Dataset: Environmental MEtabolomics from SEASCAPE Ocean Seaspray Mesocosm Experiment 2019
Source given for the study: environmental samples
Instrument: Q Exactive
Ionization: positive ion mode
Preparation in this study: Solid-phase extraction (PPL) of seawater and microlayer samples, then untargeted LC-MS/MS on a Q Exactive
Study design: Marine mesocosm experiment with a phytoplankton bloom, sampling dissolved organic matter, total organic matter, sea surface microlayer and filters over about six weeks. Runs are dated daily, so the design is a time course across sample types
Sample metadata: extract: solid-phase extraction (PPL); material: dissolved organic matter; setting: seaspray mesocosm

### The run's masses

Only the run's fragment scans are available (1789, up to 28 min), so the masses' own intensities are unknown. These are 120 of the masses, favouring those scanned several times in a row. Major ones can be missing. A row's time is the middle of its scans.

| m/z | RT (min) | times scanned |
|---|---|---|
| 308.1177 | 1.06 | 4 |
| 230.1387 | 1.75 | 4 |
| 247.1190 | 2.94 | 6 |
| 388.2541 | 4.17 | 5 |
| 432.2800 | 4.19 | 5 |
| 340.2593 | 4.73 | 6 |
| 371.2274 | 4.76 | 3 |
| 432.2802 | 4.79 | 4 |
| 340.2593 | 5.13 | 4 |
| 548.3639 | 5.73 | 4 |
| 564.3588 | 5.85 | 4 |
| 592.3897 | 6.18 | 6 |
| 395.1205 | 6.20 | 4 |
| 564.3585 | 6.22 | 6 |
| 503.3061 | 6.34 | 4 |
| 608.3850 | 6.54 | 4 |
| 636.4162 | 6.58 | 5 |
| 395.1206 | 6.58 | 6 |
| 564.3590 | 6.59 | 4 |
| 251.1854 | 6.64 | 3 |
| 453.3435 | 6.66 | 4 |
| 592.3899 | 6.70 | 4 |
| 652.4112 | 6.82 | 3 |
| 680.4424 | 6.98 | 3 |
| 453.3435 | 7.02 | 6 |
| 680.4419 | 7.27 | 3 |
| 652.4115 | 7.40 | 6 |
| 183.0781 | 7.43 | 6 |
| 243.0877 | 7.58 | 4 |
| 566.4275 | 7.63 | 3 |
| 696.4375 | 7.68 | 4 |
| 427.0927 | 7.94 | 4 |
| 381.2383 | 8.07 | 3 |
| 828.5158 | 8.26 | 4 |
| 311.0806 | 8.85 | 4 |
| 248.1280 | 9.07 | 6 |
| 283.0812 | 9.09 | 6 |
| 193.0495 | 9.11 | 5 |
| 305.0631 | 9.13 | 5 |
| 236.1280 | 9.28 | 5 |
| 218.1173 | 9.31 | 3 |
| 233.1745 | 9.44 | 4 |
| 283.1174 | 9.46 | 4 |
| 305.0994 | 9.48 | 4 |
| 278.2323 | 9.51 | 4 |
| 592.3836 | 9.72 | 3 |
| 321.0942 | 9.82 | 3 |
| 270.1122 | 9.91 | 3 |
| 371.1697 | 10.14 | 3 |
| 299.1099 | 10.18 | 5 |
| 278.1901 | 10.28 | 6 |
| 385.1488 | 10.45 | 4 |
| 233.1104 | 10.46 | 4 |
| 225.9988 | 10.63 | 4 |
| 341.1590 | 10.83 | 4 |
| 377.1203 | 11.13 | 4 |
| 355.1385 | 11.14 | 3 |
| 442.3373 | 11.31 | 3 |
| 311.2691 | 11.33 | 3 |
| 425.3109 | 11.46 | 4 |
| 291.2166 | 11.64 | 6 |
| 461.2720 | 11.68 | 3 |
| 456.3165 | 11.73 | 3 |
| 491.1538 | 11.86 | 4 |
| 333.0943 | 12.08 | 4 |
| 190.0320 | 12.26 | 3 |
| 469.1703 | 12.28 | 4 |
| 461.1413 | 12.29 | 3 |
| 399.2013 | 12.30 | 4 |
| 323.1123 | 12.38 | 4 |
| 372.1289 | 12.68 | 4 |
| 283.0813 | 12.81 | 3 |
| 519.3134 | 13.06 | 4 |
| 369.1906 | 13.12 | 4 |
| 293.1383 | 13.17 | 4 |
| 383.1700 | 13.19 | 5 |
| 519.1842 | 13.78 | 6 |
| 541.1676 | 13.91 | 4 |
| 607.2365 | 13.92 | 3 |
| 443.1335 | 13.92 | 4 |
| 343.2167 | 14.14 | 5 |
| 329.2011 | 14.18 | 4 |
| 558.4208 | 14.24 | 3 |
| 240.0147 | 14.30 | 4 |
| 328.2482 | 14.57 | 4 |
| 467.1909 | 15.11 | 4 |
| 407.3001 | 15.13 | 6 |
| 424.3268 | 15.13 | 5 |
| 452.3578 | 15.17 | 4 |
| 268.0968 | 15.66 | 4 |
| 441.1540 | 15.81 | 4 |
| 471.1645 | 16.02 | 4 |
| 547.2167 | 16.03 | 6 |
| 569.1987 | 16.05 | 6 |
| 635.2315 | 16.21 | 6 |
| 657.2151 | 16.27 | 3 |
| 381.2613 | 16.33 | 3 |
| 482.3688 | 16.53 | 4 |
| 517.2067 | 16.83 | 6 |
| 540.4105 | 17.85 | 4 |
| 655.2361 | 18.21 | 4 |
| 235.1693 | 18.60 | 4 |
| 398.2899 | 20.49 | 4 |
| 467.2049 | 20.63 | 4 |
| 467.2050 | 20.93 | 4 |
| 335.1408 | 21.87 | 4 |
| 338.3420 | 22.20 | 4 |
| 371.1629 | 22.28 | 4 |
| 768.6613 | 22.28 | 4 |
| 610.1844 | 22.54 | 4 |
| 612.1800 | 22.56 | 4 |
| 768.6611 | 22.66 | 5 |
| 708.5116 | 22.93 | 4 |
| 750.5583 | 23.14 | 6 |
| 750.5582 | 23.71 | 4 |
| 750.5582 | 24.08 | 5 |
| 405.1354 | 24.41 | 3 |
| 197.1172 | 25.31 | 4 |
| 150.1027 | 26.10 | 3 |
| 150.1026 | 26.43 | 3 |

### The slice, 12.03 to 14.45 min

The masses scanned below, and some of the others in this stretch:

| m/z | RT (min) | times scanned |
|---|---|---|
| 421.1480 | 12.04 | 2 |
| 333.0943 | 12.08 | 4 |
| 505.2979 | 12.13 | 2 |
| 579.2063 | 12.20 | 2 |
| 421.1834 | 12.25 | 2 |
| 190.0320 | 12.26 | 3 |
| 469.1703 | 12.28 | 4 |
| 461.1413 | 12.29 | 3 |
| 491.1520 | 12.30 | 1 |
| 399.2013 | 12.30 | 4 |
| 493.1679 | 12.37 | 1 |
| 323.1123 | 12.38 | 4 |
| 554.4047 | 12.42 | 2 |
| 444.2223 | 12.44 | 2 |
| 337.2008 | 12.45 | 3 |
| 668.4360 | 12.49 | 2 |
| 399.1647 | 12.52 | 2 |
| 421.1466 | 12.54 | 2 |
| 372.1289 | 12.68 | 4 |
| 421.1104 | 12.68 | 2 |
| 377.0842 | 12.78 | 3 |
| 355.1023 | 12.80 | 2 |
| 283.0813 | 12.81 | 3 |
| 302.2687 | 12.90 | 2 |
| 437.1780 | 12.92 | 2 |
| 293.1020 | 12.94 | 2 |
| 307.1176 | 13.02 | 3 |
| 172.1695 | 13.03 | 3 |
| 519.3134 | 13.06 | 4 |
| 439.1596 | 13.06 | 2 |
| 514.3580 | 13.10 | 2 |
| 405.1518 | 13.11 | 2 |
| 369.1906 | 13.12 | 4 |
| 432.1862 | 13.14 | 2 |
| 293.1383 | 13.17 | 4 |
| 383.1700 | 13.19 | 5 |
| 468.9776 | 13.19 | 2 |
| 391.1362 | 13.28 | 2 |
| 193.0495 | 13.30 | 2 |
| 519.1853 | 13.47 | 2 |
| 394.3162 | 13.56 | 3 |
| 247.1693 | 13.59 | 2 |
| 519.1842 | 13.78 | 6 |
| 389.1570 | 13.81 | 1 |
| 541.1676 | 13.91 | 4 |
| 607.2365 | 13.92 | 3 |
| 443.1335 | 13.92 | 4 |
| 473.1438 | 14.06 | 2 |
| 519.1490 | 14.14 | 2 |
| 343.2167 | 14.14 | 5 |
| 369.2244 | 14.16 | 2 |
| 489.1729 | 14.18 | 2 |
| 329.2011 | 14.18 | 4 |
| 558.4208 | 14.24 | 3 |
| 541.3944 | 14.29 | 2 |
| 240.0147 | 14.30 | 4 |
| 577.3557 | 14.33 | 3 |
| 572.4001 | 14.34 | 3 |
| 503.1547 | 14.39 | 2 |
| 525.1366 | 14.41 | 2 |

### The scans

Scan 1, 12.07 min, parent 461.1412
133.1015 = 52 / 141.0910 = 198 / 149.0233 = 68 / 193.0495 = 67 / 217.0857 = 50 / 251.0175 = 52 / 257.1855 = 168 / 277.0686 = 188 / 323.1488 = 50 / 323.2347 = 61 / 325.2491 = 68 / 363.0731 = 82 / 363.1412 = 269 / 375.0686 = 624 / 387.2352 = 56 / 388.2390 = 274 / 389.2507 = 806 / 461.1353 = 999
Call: By mass alone: 141.0910 C8H13O2+, 133.1015 C10H13+.

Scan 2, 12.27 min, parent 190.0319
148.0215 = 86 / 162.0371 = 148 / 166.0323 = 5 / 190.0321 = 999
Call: The ion is C10H8NOS+. Estimated probability 0.99.
Ranked candidates for C10H9NO2S [M+H-H2O]+:
  3-(1,3-benzothiazol-2-yl)propanoic acid, O=C(O)CCc1nc2ccccc2s1, p=37%
  not listed, p=63%
Peaks:
  m/z 148.0215 C8H6NS+ (loss of C2H2O)
  m/z 162.0371 C9H8NS+ (loss of CO)
  m/z 190.0321 C10H8NOS+ precursor

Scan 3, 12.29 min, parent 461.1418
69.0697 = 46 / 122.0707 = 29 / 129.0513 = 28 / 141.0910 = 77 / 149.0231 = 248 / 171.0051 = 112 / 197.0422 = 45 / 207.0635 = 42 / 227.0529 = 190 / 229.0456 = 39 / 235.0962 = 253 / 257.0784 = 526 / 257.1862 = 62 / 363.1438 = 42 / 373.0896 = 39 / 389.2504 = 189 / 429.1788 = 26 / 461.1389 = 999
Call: C21H26NaO10+; most likely C21H26O10 as [M+Na]+. No structure assigned. Estimated probability 0.84.
Peaks:
  m/z 69.0697 C5H9+
  m/z 129.0513 C4H10NaO3+
  m/z 141.0910 C8H13O2+
  m/z 149.0231 C8H5O3+
  m/z 197.0422 C7H10NaO5+
  m/z 207.0635 C9H12NaO4+
  m/z 227.0529 C8H12NaO6+
  m/z 235.0962 C13H15O4+
  m/z 257.0784 C13H14NaO4+
  m/z 363.1438 C19H23O7+ (loss of C2H3NaO3)
  m/z 373.0896 C17H18NaO8+ (loss of C4H8O2)
  m/z 461.1389 C21H26NaO10+ precursor

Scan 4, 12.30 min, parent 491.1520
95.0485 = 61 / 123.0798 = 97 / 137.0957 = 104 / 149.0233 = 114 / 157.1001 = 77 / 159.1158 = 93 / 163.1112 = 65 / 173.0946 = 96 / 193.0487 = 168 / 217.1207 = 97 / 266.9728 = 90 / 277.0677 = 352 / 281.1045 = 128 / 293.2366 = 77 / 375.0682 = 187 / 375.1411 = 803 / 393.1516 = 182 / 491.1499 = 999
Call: Best ion formula, uncertain: C22H28NaO11+. A better scan would help confirm this. Estimated probability 0.71.
Peaks:
  m/z 95.0485 C6H7O+
  m/z 123.0798 C8H11O+
  m/z 137.0957 C9H13O+
  m/z 149.0233 C8H5O3+
  m/z 157.1001 C12H13+
  m/z 159.1158 C12H15+
  m/z 163.1112 C11H15O+
  m/z 193.0487 C10H9O4+
  m/z 277.0677 C12H14NaO6+
  m/z 375.0682 C16H16NaO9+
  m/z 375.1411 C18H24NaO7+
  m/z 393.1516 C18H26NaO8+ (loss of C4H2O3)
  m/z 491.1499 C22H28NaO11+ precursor

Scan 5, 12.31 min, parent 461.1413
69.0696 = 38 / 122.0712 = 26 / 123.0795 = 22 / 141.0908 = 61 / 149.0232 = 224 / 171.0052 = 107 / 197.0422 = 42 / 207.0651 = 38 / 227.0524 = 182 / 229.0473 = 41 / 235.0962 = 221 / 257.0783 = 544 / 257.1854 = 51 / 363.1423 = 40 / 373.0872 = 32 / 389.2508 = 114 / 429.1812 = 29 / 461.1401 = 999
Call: C21H26NaO10+; most likely C21H26O10 as [M+Na]+. No structure assigned. Estimated probability 0.84.
Peaks:
  m/z 69.0696 C5H9+
  m/z 123.0795 C8H11O+
  m/z 141.0908 C8H13O2+
  m/z 149.0232 C8H5O3+
  m/z 197.0422 C7H10NaO5+
  m/z 207.0651 C11H11O4+
  m/z 227.0524 C8H12NaO6+
  m/z 229.0473 C11H10NaO4+
  m/z 235.0962 C13H15O4+
  m/z 257.0783 C13H14NaO4+
  m/z 461.1401 C21H26NaO10+ precursor

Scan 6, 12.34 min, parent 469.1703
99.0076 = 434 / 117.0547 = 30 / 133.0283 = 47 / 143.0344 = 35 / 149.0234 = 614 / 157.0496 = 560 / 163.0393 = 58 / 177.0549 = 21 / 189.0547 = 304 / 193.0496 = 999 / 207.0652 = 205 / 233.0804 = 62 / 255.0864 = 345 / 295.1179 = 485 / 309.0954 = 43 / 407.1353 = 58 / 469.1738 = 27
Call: C22H29O11+; most likely C22H28O11 as [M+H]+. No structure assigned. Estimated probability 0.85.
Peaks:
  m/z 99.0076 C4H3O3+
  m/z 133.0283 C8H5O2+
  m/z 149.0234 C8H5O3+
  m/z 157.0496 C7H9O4+
  m/z 163.0393 C9H7O3+
  m/z 189.0547 C11H9O3+
  m/z 193.0496 C10H9O4+
  m/z 207.0652 C11H11O4+
  m/z 233.0804 C13H13O4+
  m/z 255.0864 C12H15O6+
  m/z 295.1179 C15H19O6+
  m/z 469.1738 C22H29O11+ precursor

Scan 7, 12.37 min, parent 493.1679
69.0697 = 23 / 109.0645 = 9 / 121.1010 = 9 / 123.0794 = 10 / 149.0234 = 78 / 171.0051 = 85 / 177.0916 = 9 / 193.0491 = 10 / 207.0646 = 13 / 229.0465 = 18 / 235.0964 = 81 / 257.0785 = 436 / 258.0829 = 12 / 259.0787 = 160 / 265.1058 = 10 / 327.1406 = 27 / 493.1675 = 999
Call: Best ion formula, uncertain: C22H30NaO11+. Estimated probability 0.58.
Peaks:
  m/z 69.0697 C5H9+
  m/z 149.0234 C8H5O3+
  m/z 229.0465 C11H10NaO4+
  m/z 235.0964 C13H15O4+
  m/z 257.0785 C13H14NaO4+
  m/z 259.0787 C9H16NaO7+
  m/z 327.1406 C14H24NaO7+
  m/z 493.1675 C22H30NaO11+ precursor

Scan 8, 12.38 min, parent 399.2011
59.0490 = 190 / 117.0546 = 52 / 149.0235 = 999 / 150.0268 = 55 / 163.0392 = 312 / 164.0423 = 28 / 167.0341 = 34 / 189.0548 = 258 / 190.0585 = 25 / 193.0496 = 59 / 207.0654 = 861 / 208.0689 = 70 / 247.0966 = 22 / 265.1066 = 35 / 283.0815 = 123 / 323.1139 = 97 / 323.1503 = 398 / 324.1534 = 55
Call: C20H31O8+; most likely C20H30O8 as [M+H]+. No structure assigned. Estimated probability 0.94.
Ranked candidates for C20H30O8 [M+H]+:
  bis[2-(2-hydroxypropoxy)propyl] benzene-1,4-dicarboxylate, CC(O)COC(C)COC(=O)c1ccc(C(=O)OCC(C)OCC(C)O)cc1, p=21%
  CC(O)COCC(C)OC(=O)c1ccc(C(=O)OC(C)COCC(C)O)cc1, p=8%
  bis[3-(3-hydroxypropoxy)propyl] benzene-1,4-dicarboxylate, O=C(OCCCOCCCO)c1ccc(C(=O)OCCCOCCCO)cc1, p=6%
  bis[3-(3-hydroxypropoxy)propyl] benzene-1,3-dicarboxylate, O=C(OCCCOCCCO)c1cccc(C(=O)OCCCOCCCO)c1, p=5%
  not listed, p=60%
Peaks:
  m/z 59.0490 C3H7O+
  m/z 117.0546 C5H9O3+
  m/z 149.0235 C8H5O3+
  m/z 163.0392 C9H7O3+
  m/z 189.0548 C11H9O3+
  m/z 193.0496 C10H9O4+
  m/z 207.0654 C11H11O4+
  m/z 283.0815 C13H15O7+

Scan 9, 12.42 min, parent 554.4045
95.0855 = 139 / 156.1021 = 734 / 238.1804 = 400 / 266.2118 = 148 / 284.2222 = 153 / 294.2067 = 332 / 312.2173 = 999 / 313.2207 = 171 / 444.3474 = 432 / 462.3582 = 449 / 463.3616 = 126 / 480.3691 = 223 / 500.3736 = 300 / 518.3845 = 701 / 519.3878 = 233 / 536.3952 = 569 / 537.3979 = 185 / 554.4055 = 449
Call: The ion is C31H56NO7+. Estimated probability 0.91.
Peaks:
  m/z 95.0855 C7H11+
  m/z 156.1021 C8H14NO2+
  m/z 238.1804 C14H24NO2+
  m/z 266.2118 C16H28NO2+
  m/z 284.2222 C16H30NO3+
  m/z 294.2067 C17H28NO3+
  m/z 312.2173 C17H30NO4+
  m/z 444.3474 C28H46NO3+
  m/z 462.3582 C28H48NO4+ (loss of C3H8O3)
  m/z 480.3691 C28H50NO5+ (loss of C3H6O2)
  m/z 500.3736 C31H50NO4+ (loss of 3 H2O)
  m/z 518.3845 C31H52NO5+ (loss of 2 H2O)
  m/z 536.3952 C31H54NO6+ (loss of H2O)
  m/z 554.4055 C31H56NO7+ precursor

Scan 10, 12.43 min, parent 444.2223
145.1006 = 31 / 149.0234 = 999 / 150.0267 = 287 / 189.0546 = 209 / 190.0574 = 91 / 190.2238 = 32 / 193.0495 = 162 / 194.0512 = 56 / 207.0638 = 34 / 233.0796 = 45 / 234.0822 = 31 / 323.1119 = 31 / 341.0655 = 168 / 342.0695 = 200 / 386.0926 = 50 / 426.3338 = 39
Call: C21H34NO9+; most likely C21H30O9 as [M+NH4]+. No structure assigned. Estimated probability 0.83. Class: Benzene and substituted derivatives.
Peaks:
  m/z 149.0234 C8H5O3+
  m/z 189.0546 C11H9O3+
  m/z 193.0495 C10H9O4+
  m/z 233.0796 C13H13O4+

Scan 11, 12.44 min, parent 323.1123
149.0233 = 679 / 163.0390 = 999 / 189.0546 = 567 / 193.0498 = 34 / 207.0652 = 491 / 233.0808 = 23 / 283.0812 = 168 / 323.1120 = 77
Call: Best ion formula, uncertain: C16H19O7+. Estimated probability 0.74.
Peaks:
  m/z 149.0233 C8H5O3+
  m/z 163.0390 C9H7O3+
  m/z 189.0546 C11H9O3+
  m/z 207.0652 C11H11O4+
  m/z 283.0812 C13H15O7+ (loss of C3H4)
  m/z 323.1120 C16H19O7+ precursor

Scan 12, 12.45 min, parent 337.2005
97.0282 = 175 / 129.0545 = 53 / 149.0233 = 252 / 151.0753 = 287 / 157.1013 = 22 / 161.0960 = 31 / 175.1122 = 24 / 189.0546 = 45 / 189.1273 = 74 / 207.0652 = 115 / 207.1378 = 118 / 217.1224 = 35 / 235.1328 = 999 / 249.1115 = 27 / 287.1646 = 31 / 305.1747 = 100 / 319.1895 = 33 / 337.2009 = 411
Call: The ion is C19H29O5+. Estimated probability 1.00.
Peaks:
  m/z 97.0282 C5H5O2+
  m/z 129.0545 C6H9O3+
  m/z 149.0233 C8H5O3+
  m/z 151.0753 C9H11O2+
  m/z 189.1273 C13H17O+
  m/z 207.0652 C11H11O4+
  m/z 207.1378 C13H19O2+
  m/z 235.1328 C14H19O3+
  m/z 305.1747 C18H25O4+ (loss of CH4O)
  m/z 337.2009 C19H29O5+ precursor

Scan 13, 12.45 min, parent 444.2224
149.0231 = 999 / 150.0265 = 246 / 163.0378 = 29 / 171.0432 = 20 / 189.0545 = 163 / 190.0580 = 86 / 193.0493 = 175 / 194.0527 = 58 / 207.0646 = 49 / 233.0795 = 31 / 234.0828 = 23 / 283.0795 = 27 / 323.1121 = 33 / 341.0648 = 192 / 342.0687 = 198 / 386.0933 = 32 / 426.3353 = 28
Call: C21H34NO9+; most likely C21H30O9 as [M+NH4]+. No structure assigned. Estimated probability 0.83. Class: Benzene and substituted derivatives.
Peaks:
  m/z 149.0231 C8H5O3+
  m/z 189.0545 C11H9O3+
  m/z 193.0493 C10H9O4+
  m/z 207.0646 C11H11O4+

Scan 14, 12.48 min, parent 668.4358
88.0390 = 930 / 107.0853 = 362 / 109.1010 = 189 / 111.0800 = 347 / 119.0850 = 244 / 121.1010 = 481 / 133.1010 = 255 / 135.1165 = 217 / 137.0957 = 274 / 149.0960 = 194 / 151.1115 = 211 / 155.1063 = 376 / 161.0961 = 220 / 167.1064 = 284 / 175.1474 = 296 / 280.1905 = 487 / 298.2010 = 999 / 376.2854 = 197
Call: Best ion formula, uncertain: C36H62NO10+. Estimated probability 0.85.
Peaks:
  m/z 88.0390 C3H6NO2+
  m/z 107.0853 C8H11+
  m/z 109.1010 C8H13+
  m/z 111.0800 C7H11O+
  m/z 119.0850 C9H11+
  m/z 121.1010 C9H13+
  m/z 133.1010 C10H13+
  m/z 135.1165 C10H15+
  m/z 137.0957 C9H13O+
  m/z 149.0960 C10H13O+
  m/z 151.1115 C10H15O+
  m/z 155.1063 C9H15O2+
  m/z 161.0961 C11H13O+
  m/z 167.1064 C10H15O2+
  m/z 175.1474 C13H19+
  m/z 280.1905 C16H26NO3+
  m/z 298.2010 C16H28NO4+
  m/z 376.2854 C23H38NO3+

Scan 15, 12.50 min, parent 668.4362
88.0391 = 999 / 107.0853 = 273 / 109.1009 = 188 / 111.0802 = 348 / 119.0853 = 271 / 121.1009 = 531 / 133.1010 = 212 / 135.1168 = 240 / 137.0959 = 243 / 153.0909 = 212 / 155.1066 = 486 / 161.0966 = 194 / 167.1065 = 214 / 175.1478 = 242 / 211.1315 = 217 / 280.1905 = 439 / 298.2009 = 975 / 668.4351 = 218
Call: Best ion formula, uncertain: C36H62NO10+. Estimated probability 0.85.
Peaks:
  m/z 88.0391 C3H6NO2+
  m/z 107.0853 C8H11+
  m/z 109.1009 C8H13+
  m/z 111.0802 C7H11O+
  m/z 119.0853 C9H11+
  m/z 121.1009 C9H13+
  m/z 133.1010 C10H13+
  m/z 135.1168 C10H15+
  m/z 137.0959 C9H13O+
  m/z 153.0909 C9H13O2+
  m/z 155.1066 C9H15O2+
  m/z 161.0966 C11H13O+
  m/z 167.1065 C10H15O2+
  m/z 175.1478 C13H19+
  m/z 280.1905 C16H26NO3+
  m/z 298.2009 C16H28NO4+
  m/z 668.4351 C36H62NO10+ precursor

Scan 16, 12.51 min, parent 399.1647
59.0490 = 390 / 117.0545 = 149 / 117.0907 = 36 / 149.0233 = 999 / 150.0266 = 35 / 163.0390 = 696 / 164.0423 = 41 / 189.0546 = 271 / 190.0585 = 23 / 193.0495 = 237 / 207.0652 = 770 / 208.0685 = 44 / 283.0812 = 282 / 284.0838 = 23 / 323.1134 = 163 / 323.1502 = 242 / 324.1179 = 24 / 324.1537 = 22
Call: Best ion formula, uncertain: C19H27O9+. Estimated probability 0.75.
Peaks:
  m/z 59.0490 C3H7O+
  m/z 117.0545 C5H9O3+
  m/z 149.0233 C8H5O3+
  m/z 163.0390 C9H7O3+
  m/z 189.0546 C11H9O3+
  m/z 193.0495 C10H9O4+
  m/z 207.0652 C11H11O4+
  m/z 283.0812 C13H15O7+

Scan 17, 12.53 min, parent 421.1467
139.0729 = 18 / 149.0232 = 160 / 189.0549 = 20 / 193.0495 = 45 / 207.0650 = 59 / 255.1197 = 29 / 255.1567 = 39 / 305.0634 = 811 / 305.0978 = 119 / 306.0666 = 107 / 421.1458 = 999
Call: C19H26NaO9+; most likely C19H26O9 as [M+Na]+. No structure assigned. Estimated probability 0.75.
Peaks:
  m/z 149.0232 C8H5O3+
  m/z 193.0495 C10H9O4+
  m/z 207.0650 C11H11O4+
  m/z 305.0634 C13H14NaO7+
  m/z 421.1458 C19H26NaO9+ precursor

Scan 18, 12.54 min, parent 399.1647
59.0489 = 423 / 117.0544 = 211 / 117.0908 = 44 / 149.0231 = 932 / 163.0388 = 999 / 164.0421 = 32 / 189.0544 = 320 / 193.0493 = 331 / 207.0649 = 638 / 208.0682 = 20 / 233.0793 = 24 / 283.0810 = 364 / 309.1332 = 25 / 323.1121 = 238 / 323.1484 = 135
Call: Elutes with scan 17, and the two masses fit one molecule, C19H26O9, as [M+Na]+ there and [M+H]+ here. That would make the ion C19H27O9+.
Peaks:
  m/z 59.0489 C3H7O+
  m/z 117.0544 C5H9O3+
  m/z 117.0908 C6H13O2+
  m/z 149.0231 C8H5O3+
  m/z 163.0388 C9H7O3+
  m/z 189.0544 C11H9O3+
  m/z 193.0493 C10H9O4+
  m/z 207.0649 C11H11O4+
  m/z 283.0810 C13H15O7+
  m/z 323.1121 C16H19O7+ (loss of C3H8O2)
  m/z 323.1484 C17H23O6+ (loss of C2H4O3)

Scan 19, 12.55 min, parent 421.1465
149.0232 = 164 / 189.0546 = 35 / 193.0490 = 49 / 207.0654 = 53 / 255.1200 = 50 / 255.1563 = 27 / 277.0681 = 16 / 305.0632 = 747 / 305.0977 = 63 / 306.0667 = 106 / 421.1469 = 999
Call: C19H26NaO9+; most likely C19H26O9 as [M+Na]+. No structure assigned. Estimated probability 0.75.
Peaks:
  m/z 149.0232 C8H5O3+
  m/z 189.0546 C11H9O3+
  m/z 193.0490 C10H9O4+
  m/z 207.0654 C11H11O4+
  m/z 255.1200 C11H20NaO5+
  m/z 305.0632 C13H14NaO7+
  m/z 421.1469 C19H26NaO9+ precursor

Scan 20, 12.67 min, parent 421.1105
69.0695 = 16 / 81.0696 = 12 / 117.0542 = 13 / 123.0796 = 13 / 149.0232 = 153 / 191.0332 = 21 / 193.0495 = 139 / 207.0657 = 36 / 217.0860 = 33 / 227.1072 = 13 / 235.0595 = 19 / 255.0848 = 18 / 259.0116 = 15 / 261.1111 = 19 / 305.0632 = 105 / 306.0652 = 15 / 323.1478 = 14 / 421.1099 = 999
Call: C18H22NaO10+; most likely C18H22O10 as [M+Na]+. No structure assigned. This ion alone may not settle the call. Estimated probability 0.88.
Peaks:
  m/z 69.0695 C5H9+
  m/z 81.0696 C6H9+
  m/z 117.0542 C5H9O3+
  m/z 123.0796 C8H11O+
  m/z 149.0232 C8H5O3+
  m/z 191.0332 C10H7O4+
  m/z 193.0495 C10H9O4+
  m/z 207.0657 C11H11O4+
  m/z 217.0860 C13H13O3+
  m/z 227.1072 C15H15O2+
  m/z 235.0595 C12H11O5+
  m/z 261.1111 C15H17O4+
  m/z 305.0632 C13H14NaO7+
  m/z 421.1099 C18H22NaO10+ precursor

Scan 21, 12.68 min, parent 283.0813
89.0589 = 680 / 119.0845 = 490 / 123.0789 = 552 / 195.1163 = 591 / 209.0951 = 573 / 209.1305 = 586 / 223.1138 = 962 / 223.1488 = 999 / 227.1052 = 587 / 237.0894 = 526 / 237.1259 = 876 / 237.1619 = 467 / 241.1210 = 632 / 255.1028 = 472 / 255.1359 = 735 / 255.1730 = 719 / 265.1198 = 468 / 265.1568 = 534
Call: The ion is C13H15O7+. A better scan would help confirm this.

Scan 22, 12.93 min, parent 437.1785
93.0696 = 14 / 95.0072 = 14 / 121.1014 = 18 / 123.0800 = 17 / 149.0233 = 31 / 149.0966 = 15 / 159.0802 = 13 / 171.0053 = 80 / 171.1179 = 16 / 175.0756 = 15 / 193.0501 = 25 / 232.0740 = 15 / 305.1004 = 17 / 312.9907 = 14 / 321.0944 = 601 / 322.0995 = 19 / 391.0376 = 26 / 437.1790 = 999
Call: C20H30NaO9+; most likely C20H30O9 as [M+Na]+. No structure assigned. Estimated probability 0.94.
Ranked candidates for C20H30O9 [M+Na]+:
  CCOCCOCCOC(=O)c1ccccc1C(=O)OCCOCCOCCO (in silico), p=15%
  CCC(CO)(CO)COC(=O)c1ccccc1C(=O)OCCOCCOCCO, p=15%
  not listed, p=70%
Peaks:
  m/z 149.0233 C8H5O3+
  m/z 193.0501 C10H9O4+
  m/z 321.0944 C14H18NaO7+
  m/z 437.1790 C20H30NaO9+ precursor

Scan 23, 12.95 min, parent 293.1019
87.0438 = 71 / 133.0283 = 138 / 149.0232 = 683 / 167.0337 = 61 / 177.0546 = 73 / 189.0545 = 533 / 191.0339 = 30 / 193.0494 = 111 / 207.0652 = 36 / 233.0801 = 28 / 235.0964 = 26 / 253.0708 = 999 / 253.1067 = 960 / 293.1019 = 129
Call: The ion is C15H17O6+. Estimated probability 0.98.
Peaks:
  m/z 87.0438 C4H7O2+
  m/z 133.0283 C8H5O2+
  m/z 149.0232 C8H5O3+
  m/z 167.0337 C8H7O4+
  m/z 177.0546 C10H9O3+
  m/z 189.0545 C11H9O3+
  m/z 193.0494 C10H9O4+
  m/z 253.0708 C12H13O6+ (loss of C3H4)
  m/z 293.1019 C15H17O6+ precursor

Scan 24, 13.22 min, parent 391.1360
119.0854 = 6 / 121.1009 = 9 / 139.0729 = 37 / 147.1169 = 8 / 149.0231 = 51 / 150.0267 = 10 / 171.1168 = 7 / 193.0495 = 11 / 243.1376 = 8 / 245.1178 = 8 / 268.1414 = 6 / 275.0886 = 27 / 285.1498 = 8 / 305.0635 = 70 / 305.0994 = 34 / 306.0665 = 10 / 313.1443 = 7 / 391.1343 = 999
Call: C18H24NaO8+; most likely C18H24O8 as [M+Na]+. No structure assigned. Estimated probability 0.94.
Ranked candidates for C18H24O8 [M+Na]+:
  O=C1OCCOCCOCCOCCOCCOC(=O)c2cccc1c2, p=13%
  O=C1OCCOCCOCCOCCOCCOC(=O)c2ccc1cc2, p=4%
  O=C1OCCOCCOCCOCCOCCOC(=O)c2ccccc21 (in silico), p=3%
  not listed, p=80%
Peaks:
  m/z 119.0854 C9H11+
  m/z 121.1009 C9H13+
  m/z 139.0729 C6H12NaO2+
  m/z 147.1169 C11H15+
  m/z 149.0231 C8H5O3+
  m/z 171.1168 C13H15+
  m/z 193.0495 C10H9O4+
  m/z 243.1376 C16H19O2+
  m/z 245.1178 C15H17O3+
  m/z 275.0886 C13H16NaO5+
  m/z 305.0635 C13H14NaO7+ (loss of C5H10O)
  m/z 305.0994 C14H18NaO6+ (loss of C4H6O2)
  m/z 391.1343 C18H24NaO8+ precursor

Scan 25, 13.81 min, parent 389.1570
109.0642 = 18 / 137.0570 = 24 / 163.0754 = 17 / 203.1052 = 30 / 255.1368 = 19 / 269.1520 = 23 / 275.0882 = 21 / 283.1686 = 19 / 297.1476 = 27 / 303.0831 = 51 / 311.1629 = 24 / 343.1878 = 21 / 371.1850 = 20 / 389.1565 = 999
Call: C19H26NaO7+; most likely C19H26O7 as [M+Na]+. No structure assigned. Estimated probability 0.92.
Peaks:
  m/z 109.0642 C7H9O+
  m/z 137.0570 C6H10NaO2+
  m/z 163.0754 C10H11O2+
  m/z 255.1368 C17H19O2+
  m/z 275.0882 C13H16NaO5+
  m/z 297.1476 C19H21O3+
  m/z 303.0831 C14H16NaO6+ (loss of C5H10O)
  m/z 389.1565 C19H26NaO7+ precursor

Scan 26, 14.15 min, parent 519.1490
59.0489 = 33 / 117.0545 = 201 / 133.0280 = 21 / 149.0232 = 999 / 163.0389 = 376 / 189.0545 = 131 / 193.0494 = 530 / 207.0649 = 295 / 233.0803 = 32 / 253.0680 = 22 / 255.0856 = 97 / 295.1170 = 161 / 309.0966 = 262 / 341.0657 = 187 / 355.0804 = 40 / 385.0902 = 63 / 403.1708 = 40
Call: The ion is C25H27O12+. Estimated probability 0.95.
Peaks:
  m/z 117.0545 C5H9O3+
  m/z 149.0232 C8H5O3+
  m/z 163.0389 C9H7O3+
  m/z 189.0545 C11H9O3+
  m/z 193.0494 C10H9O4+
  m/z 207.0649 C11H11O4+
  m/z 255.0856 C12H15O6+
  m/z 295.1170 C15H19O6+
  m/z 309.0966 C15H17O7+
  m/z 341.0657 C18H13O7+
  m/z 385.0902 C20H17O8+

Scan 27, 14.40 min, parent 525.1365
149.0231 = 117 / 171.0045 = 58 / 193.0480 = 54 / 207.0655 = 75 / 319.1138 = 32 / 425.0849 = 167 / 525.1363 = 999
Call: C25H26NaO11+; most likely C25H26O11 as [M+Na]+. No structure assigned. Estimated probability 0.92.
Peaks:
  m/z 149.0231 C8H5O3+
  m/z 207.0655 C11H11O4+
  m/z 319.1138 C15H20NaO6+
  m/z 525.1363 C25H26NaO11+ precursor

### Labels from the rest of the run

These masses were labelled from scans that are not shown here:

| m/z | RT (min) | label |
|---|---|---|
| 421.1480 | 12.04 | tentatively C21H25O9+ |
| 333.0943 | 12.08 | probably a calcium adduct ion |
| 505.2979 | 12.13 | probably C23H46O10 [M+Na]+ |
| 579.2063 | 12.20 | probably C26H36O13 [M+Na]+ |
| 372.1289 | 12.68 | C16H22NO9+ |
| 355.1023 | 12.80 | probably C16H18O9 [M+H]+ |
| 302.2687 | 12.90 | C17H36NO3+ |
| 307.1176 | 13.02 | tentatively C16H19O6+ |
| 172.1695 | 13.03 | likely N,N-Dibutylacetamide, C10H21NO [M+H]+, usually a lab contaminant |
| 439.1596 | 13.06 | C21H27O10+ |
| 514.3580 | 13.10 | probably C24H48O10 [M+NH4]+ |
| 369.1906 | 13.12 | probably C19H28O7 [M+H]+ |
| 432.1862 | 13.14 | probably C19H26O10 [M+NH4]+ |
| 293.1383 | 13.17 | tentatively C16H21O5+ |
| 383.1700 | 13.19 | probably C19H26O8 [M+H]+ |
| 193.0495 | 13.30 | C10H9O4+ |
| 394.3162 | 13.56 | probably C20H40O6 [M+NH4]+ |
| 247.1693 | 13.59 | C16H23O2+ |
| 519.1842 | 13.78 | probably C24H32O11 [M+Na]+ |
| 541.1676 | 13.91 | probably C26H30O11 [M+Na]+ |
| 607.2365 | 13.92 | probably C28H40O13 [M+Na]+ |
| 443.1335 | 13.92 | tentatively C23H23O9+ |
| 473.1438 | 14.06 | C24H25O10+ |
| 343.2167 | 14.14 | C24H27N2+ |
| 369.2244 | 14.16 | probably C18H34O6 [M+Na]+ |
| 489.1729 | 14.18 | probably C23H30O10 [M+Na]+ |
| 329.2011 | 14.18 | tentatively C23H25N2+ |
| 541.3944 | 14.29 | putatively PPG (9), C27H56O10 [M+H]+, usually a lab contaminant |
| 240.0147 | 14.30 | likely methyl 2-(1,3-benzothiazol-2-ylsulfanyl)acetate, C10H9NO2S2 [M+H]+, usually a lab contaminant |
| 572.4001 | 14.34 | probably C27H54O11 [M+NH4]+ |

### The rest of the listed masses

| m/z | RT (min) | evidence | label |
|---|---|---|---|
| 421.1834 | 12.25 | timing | probably [M+Na]+ of the molecule that gives 399.2013 (C20H30O8) |
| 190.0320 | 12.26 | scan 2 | C10H8NOS+ |
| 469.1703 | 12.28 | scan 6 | probably C22H28O11 [M+H]+ |
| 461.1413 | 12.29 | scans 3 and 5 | probably C21H26O10 [M+Na]+ |
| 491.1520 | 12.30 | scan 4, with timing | probably [M+Na]+ of the molecule that gives 469.1703 (C22H28O11) |
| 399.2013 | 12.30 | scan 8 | probably C20H30O8 [M+H]+ |
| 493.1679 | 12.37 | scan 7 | tentatively C22H30NaO11+ |
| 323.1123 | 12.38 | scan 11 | tentatively C16H19O7+ |
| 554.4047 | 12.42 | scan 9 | C31H56NO7+ |
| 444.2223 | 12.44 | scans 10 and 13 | probably C21H30O9 [M+NH4]+ |
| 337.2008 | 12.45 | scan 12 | C19H29O5+ |
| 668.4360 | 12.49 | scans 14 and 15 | tentatively C36H62NO10+ |
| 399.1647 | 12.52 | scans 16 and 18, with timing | probably [M+H]+ of the molecule that gives 421.1466 (C19H26O9) |
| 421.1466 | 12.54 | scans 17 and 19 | probably C19H26O9 [M+Na]+ |
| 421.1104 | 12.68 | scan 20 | probably C18H22O10 [M+Na]+ |
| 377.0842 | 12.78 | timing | probably [M+Na]+ of the molecule that gives 355.1023 (C16H18O9) |
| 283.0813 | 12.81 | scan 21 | probably C13H15O7+ |
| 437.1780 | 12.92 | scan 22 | probably C20H30O9 [M+Na]+ |
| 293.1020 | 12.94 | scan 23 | C15H17O6+ |
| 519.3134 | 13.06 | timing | probably [M+Na]+ of the molecule that gives 514.3580 (C24H48O10) |
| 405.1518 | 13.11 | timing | probably [M+Na]+ of the molecule that gives 383.1700 (C19H26O8) |
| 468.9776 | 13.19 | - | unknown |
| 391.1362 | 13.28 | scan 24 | probably C18H24O8 [M+Na]+ |
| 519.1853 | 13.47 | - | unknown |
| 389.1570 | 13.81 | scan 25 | probably C19H26O7 [M+Na]+ |
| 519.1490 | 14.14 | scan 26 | C25H27O12+ |
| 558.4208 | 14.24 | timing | probably [M+NH4]+ of the molecule that gives 541.3944 (putatively PPG (9)), usually a lab contaminant |
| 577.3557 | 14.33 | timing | probably [M+Na]+ of the molecule that gives 572.4001 (C27H54O11) |
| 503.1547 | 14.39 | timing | probably [M+H]+ of the molecule that gives 525.1366 (C25H26O11) |
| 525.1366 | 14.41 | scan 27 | probably C25H26O11 [M+Na]+ |

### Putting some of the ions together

- At 12.28 min, 2 masses probably come from one molecule, C22H28O11: 469.1703 [M+H]+ and 491.1520 [M+Na]+.
- At 12.30 min, 2 masses probably come from one molecule, C20H30O8: 399.2013 [M+H]+ and 421.1834 [M+Na]+.
- At 12.54 min, 2 masses probably come from one molecule, C19H26O9: 421.1466 [M+Na]+ and 399.1647 [M+H]+.
- At 12.80 min, 2 masses probably come from one molecule, C16H18O9: 355.1023 [M+H]+ and 377.0842 [M+Na]+.
- At 13.10 min, 2 masses probably come from one molecule, C24H48O10: 514.3580 [M+NH4]+ and 519.3134 [M+Na]+.
- At 13.19 min, 2 masses probably come from one molecule, C19H26O8: 383.1700 [M+H]+ and 405.1518 [M+Na]+.
- At 14.29 min, 2 masses probably come from one molecule, putatively PPG (9) (C27H56O10), usually a lab contaminant: 541.3944 [M+H]+ and 558.4208 [M+NH4]+.
- At 14.34 min, 2 masses probably come from one molecule, C27H54O11: 572.4001 [M+NH4]+ and 577.3557 [M+Na]+.
- At 14.41 min, 2 masses probably come from one molecule, C25H26O11: 525.1366 [M+Na]+ and 503.1547 [M+H]+.